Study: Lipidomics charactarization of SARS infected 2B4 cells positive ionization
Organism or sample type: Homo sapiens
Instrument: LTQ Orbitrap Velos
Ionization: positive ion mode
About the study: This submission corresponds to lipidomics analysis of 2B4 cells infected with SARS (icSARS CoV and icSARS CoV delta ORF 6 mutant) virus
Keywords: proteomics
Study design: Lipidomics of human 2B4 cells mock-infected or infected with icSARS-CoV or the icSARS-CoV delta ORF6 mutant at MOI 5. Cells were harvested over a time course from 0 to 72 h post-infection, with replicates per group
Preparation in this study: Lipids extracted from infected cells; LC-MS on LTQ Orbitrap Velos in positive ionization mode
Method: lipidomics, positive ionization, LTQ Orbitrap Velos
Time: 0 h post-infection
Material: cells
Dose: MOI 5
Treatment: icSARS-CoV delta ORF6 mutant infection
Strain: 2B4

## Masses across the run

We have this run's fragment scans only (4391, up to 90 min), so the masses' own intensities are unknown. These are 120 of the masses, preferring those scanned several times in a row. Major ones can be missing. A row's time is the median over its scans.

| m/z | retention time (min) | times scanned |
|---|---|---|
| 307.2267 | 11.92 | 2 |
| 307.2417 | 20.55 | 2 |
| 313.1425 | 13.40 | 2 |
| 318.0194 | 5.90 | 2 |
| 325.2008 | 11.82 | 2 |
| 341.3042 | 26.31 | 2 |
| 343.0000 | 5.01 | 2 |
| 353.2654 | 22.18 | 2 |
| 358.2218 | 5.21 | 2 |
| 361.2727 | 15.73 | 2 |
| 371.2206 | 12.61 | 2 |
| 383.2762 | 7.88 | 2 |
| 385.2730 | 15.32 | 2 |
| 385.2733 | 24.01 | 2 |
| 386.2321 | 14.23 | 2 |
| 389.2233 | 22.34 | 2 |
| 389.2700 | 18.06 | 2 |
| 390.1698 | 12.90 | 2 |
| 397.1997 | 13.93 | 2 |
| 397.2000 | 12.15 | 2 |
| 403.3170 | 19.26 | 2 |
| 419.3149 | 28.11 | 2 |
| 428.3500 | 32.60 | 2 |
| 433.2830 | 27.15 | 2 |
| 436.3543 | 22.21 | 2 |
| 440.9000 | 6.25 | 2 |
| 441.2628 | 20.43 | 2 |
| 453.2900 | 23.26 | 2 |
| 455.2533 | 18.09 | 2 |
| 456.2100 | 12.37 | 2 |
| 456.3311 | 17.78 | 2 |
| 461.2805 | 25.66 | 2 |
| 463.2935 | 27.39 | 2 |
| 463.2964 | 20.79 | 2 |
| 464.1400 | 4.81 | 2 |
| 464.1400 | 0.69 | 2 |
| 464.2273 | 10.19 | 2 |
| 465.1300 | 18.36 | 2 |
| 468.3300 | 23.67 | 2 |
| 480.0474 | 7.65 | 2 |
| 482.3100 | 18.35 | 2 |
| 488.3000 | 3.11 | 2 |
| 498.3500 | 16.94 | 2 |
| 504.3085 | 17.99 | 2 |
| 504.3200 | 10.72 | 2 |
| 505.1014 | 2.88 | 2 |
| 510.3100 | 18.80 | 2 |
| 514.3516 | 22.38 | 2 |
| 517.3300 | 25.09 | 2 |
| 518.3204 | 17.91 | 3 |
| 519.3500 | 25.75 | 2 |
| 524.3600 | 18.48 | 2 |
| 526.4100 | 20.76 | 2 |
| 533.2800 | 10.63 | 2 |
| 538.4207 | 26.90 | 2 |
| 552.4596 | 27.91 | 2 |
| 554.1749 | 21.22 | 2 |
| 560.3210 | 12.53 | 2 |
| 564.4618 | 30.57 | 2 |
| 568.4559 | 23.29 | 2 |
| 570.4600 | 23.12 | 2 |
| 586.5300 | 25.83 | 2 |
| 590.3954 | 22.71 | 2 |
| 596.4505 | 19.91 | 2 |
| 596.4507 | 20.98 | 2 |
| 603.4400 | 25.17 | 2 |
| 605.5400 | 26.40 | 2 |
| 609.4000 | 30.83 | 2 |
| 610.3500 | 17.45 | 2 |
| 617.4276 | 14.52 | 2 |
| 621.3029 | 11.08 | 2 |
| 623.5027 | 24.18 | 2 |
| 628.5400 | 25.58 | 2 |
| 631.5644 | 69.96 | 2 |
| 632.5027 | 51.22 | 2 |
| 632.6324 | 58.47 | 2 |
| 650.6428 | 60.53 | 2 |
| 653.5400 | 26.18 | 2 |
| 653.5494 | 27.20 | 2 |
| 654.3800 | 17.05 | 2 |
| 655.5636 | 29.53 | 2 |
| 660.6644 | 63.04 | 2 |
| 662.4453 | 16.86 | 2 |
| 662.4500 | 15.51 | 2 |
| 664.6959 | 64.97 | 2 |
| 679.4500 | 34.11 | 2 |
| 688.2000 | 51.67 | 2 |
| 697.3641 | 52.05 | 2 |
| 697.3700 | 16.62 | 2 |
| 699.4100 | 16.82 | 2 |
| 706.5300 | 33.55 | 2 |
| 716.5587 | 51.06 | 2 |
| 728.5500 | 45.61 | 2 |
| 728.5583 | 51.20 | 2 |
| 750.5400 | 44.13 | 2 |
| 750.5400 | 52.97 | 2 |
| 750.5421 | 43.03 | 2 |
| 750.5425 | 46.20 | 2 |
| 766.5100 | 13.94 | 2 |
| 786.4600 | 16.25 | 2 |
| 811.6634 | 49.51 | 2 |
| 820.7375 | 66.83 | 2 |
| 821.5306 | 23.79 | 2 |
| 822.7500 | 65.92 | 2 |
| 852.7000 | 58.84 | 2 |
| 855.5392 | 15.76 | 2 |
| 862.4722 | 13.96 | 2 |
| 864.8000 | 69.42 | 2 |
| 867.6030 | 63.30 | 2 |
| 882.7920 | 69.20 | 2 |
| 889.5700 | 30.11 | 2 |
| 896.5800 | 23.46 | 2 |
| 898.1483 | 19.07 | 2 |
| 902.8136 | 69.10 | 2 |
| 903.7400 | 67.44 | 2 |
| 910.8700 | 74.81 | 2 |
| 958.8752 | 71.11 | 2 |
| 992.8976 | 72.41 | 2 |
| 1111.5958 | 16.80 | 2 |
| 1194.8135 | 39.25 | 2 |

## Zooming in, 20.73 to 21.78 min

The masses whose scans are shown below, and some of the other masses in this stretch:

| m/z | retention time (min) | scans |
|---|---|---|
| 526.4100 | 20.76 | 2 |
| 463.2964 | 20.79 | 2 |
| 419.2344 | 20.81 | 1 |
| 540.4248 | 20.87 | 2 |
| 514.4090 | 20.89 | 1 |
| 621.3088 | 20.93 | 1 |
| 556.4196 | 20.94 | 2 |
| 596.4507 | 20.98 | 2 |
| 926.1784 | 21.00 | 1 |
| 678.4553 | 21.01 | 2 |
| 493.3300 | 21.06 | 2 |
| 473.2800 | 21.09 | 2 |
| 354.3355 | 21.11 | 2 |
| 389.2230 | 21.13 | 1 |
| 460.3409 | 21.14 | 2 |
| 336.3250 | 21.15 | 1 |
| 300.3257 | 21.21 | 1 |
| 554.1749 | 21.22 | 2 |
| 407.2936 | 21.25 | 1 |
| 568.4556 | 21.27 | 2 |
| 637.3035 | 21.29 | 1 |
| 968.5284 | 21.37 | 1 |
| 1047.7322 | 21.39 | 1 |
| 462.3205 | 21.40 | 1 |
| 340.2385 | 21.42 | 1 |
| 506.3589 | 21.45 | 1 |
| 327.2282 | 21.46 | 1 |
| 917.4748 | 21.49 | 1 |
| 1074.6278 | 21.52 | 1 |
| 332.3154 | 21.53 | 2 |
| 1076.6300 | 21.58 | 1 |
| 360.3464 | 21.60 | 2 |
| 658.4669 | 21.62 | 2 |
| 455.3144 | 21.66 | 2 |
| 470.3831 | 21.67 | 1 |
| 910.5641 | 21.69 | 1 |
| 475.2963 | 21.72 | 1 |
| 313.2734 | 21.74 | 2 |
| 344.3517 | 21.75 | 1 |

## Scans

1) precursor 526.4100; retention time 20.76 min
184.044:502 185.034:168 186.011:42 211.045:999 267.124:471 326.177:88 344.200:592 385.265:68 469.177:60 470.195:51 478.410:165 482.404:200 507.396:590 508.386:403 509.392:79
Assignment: Best ion formula, uncertain: C30H56NO6+. This scan alone may not settle the call. Some main peaks are unassigned, so the spectrum may be mixed.

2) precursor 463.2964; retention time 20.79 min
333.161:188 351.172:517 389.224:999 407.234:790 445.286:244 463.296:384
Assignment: Precursor loses H2O to 445.286, C4H8 to 407.234. Ranked ion formulas (unconfirmed): C27H44O4P+, score 0.57; C32H40NaO+, score 0.08. The first would be C27H43O4P as [M+H]+.

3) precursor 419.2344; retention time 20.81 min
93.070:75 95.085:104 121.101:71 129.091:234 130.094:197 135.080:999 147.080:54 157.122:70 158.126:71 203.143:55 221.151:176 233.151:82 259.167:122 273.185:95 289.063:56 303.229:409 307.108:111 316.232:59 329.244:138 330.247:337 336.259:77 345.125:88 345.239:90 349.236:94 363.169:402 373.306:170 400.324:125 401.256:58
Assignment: By mass alone: 135.080 C9H11O+, 129.091 C7H13O2+, 121.101 C9H13+, 95.085 C7H11+, 93.070 C7H9+.

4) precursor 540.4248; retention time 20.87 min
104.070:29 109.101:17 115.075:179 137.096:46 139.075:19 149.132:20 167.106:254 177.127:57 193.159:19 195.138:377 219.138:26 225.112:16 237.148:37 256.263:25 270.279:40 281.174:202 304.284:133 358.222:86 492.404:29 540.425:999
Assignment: Best ion formula, uncertain: C31H58NO6+. Estimated probability 0.88.

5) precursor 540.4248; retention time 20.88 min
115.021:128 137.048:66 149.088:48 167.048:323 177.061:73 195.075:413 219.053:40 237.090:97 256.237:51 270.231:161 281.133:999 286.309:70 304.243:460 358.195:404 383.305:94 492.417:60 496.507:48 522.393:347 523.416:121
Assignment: Best ion formula, uncertain: C31H58NO6+.

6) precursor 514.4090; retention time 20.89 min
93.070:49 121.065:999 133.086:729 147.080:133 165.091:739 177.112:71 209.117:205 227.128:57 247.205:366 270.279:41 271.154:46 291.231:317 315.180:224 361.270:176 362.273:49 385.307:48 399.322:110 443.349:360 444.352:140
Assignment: Ion C29H56NO6+, likely [M+NH4]+ of C29H52O6; structure open. Estimated probability 0.96.

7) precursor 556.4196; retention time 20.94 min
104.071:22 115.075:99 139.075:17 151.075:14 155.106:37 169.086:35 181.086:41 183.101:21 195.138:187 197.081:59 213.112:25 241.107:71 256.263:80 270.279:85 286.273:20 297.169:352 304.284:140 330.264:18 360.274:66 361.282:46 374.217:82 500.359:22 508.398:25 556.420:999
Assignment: Best ion formula, uncertain: C31H58NO7+. Estimated probability 0.64.

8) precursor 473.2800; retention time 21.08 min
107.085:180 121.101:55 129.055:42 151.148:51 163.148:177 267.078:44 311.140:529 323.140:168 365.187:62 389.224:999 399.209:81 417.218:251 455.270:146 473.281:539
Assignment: Precursor loses H2O to 455.270, C4H8 to 417.218. By mass alone: 163.148 C12H19+, 151.148 C11H19+, 121.101 C9H13+, 107.085 C8H11+. Ranked ion formulas (unconfirmed): C30H37N2O3+, score 0.54; C29H42ClO3+, score 0.13. The first would be C30H36N2O3 as [M+H]+.

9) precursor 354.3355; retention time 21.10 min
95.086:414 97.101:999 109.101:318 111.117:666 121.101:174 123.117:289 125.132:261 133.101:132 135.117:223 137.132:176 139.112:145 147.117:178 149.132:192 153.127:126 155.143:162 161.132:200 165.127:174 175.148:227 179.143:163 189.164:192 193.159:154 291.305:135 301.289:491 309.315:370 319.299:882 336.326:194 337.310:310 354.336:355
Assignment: Ion C22H44NO2+, likely [M+H]+ of C22H43NO2; structure open. Estimated probability 0.71.

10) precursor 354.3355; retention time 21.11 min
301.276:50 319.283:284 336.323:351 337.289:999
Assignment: Best ion formula, uncertain: C22H44NO2+. This scan alone may not settle the call. Some main peaks are unassigned, so the spectrum may be mixed.

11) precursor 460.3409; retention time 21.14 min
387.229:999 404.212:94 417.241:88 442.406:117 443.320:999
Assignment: Ion formula C28H46NO4+; adduct and structure open. This scan alone may not settle the call. Some main peaks are unassigned, so the spectrum may be mixed.

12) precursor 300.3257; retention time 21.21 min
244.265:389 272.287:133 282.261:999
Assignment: Ion formula C19H42NO+; adduct and structure open. This scan alone may not settle the call. Some main peaks are unassigned, so the spectrum may be mixed.

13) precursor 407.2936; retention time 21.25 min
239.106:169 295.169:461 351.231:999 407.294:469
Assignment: Precursor loses C4H8 to 351.231. Best ion formula, uncertain: C28H39O2+. Estimated probability 0.71.
Structure candidates for C28H38O2 [M+H]+, most likely first:
  0.26 CC(C)(C)c1cc2c(c(-c3c(O)c(C(C)(C)C)cc4c3CCCC4)c1O)CCCC2
  0.05 CC(C)=CC1=CC(=C2C=C(C(C)(C)C)C(=O)C(C(C)(C)C)=C2)C=C(C(C)(C)C)C1=O
  0.03 CC(C)C1=CC(=C=C2C=C(C(C)(C)C)C(=O)C(C(C)(C)C)=C2)C=C(C(C)(C)C)C1=O (in silico)
  0.66 not listed

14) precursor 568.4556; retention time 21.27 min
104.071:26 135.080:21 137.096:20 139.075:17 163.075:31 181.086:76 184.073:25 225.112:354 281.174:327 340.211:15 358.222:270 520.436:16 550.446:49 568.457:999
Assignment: Formula C33H61NO6 ([M+H]+), rings plus double bonds: 4. No structure assigned.

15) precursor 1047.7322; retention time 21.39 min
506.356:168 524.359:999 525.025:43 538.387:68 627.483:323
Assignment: Ion formula C52H109N2O14P2+; adduct and structure open. This ion alone may not settle the call. Some main peaks are unassigned, so the spectrum may be mixed.

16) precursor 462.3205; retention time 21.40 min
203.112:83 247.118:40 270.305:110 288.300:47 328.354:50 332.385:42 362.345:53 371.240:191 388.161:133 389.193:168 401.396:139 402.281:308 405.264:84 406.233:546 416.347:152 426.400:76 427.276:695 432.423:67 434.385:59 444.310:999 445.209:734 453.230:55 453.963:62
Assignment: Precursor loses H2O to 444.310. Ion formula C27H44NO5+; adduct and structure open. Some main peaks are unassigned, so the spectrum may be mixed.

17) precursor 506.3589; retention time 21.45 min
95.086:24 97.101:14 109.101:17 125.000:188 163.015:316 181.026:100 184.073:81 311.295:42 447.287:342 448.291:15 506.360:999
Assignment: [M+H]+ of LPC O-18:2, C26H52NO6P; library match, given at the level the spectrum supports. (ether lysophosphatidylcholine)

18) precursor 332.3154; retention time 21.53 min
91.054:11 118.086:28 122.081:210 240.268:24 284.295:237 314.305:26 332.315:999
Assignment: Best ion formula, uncertain: C19H42NO3+. Estimated probability 0.62.

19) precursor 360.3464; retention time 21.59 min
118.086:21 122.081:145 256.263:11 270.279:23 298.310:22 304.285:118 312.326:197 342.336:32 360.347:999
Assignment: Ion formula C21H46NO3+; adduct and structure open. Estimated probability 0.94. Class: Organonitrogen compounds.
Structure candidates for C21H46NO3 [M]+, most likely first:
  0.15 CCCCCCCCCCCCCCCCC[N+](O)(CCO)CCO (in silico)
  0.85 not listed

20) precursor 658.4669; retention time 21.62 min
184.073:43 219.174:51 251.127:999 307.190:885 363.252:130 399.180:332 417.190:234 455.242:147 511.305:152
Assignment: Ion C39H64NO7+, likely [M+NH4]+ of C39H60O7; structure open. Estimated probability 0.91. Class: Benzene and substituted derivatives.
Structure candidates for C39H60O7 [M+NH4]+, most likely first:
  0.16 CC(CO)(COC(=O)CCc1cc(C(C)(C)C)c(O)c(C(C)(C)C)c1)COC(=O)CCc1cc(C(C)(C)C)c(O)c(C(C)(C)C)c1 (in silico)
  0.84 not listed

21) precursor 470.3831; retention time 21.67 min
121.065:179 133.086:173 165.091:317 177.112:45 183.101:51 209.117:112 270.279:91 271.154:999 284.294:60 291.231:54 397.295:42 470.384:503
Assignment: Formula only (level 4): ion C27H52NO5+; adduct uncertain.

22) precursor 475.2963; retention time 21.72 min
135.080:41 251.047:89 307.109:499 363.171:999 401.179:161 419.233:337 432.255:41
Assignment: Ion C28H44O4P+, likely [M+H]+ of C28H43O4P; structure open. Estimated probability 0.98. Class: Organic phosphoric acids and derivatives.
Structure candidates for C28H43O4P [M+H]+, most likely first:
  0.35 bis(2,4-ditert-butylphenyl) hydrogen phosphate, CC(C)(C)c1ccc(OP(=O)(O)Oc2ccc(C(C)(C)C)cc2C(C)(C)C)c(C(C)(C)C)c1
  0.65 not listed

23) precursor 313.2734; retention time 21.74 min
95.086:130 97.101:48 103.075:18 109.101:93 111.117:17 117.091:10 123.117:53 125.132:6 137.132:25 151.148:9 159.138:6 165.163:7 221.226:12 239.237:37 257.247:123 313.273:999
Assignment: Ion formula C19H37O3+; adduct and structure open. Estimated probability 1.00. Class: Glycerolipids.

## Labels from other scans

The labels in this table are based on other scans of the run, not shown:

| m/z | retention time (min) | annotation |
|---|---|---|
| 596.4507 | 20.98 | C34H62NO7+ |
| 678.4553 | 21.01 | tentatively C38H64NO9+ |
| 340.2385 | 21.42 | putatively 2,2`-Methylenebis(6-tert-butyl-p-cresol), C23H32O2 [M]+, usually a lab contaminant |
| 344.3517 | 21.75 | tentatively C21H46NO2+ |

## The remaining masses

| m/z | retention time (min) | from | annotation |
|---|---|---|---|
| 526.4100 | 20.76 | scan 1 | tentatively C30H56NO6+ (the spectrum may be mixed) |
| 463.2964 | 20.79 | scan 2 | not assigned |
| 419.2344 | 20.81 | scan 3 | not assigned |
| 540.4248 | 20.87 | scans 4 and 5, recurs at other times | tentatively C31H58NO6+ (perhaps background, or a peak's tail) |
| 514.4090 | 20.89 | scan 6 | probably C29H52O6 [M+NH4]+ |
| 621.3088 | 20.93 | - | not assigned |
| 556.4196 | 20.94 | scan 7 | tentatively C31H58NO7+ |
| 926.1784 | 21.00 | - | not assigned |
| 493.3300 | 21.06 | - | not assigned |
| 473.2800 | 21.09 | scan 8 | not assigned |
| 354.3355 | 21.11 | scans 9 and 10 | probably C22H43NO2 [M+H]+ |
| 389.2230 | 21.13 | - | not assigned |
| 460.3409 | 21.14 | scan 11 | probably C28H46NO4+ (the spectrum may be mixed) |
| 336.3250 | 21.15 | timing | probably [M+H-H2O]+ of the molecule that gives 354.3355 (C22H43NO2) |
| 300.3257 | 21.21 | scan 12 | probably C19H42NO+ (the spectrum may be mixed) |
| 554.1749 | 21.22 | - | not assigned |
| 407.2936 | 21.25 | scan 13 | tentatively C28H39O2+ |
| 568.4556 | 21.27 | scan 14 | probably C33H61NO6 [M+H]+ |
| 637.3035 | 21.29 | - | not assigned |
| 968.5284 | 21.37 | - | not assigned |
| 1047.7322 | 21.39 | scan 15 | probably C52H109N2O14P2+ (the spectrum may be mixed) |
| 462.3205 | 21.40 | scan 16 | probably C27H44NO5+ (the spectrum may be mixed) |
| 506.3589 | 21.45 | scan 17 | putatively LPC O-18:2, C26H52NO6P [M+H]+ |
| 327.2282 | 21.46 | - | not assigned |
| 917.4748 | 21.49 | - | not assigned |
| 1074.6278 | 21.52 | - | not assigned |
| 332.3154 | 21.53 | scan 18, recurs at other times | tentatively C19H42NO3+ (perhaps background, or a peak's tail) |
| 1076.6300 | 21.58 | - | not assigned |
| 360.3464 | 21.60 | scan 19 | C21H46NO3+ |
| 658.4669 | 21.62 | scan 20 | probably C39H60O7 [M+NH4]+ |
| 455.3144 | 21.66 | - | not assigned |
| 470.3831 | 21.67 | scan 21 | C27H52NO5+ |
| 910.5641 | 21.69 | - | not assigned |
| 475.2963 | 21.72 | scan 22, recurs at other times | probably C28H43O4P [M+H]+ (perhaps background, or a peak's tail) |
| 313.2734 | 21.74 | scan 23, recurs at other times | C19H37O3+ (perhaps background, or a peak's tail) |

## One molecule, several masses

- At 21.11 min, 2 masses probably come from one molecule, C22H43NO2: 354.3355 [M+H]+ and 336.3250 [M+H-H2O]+.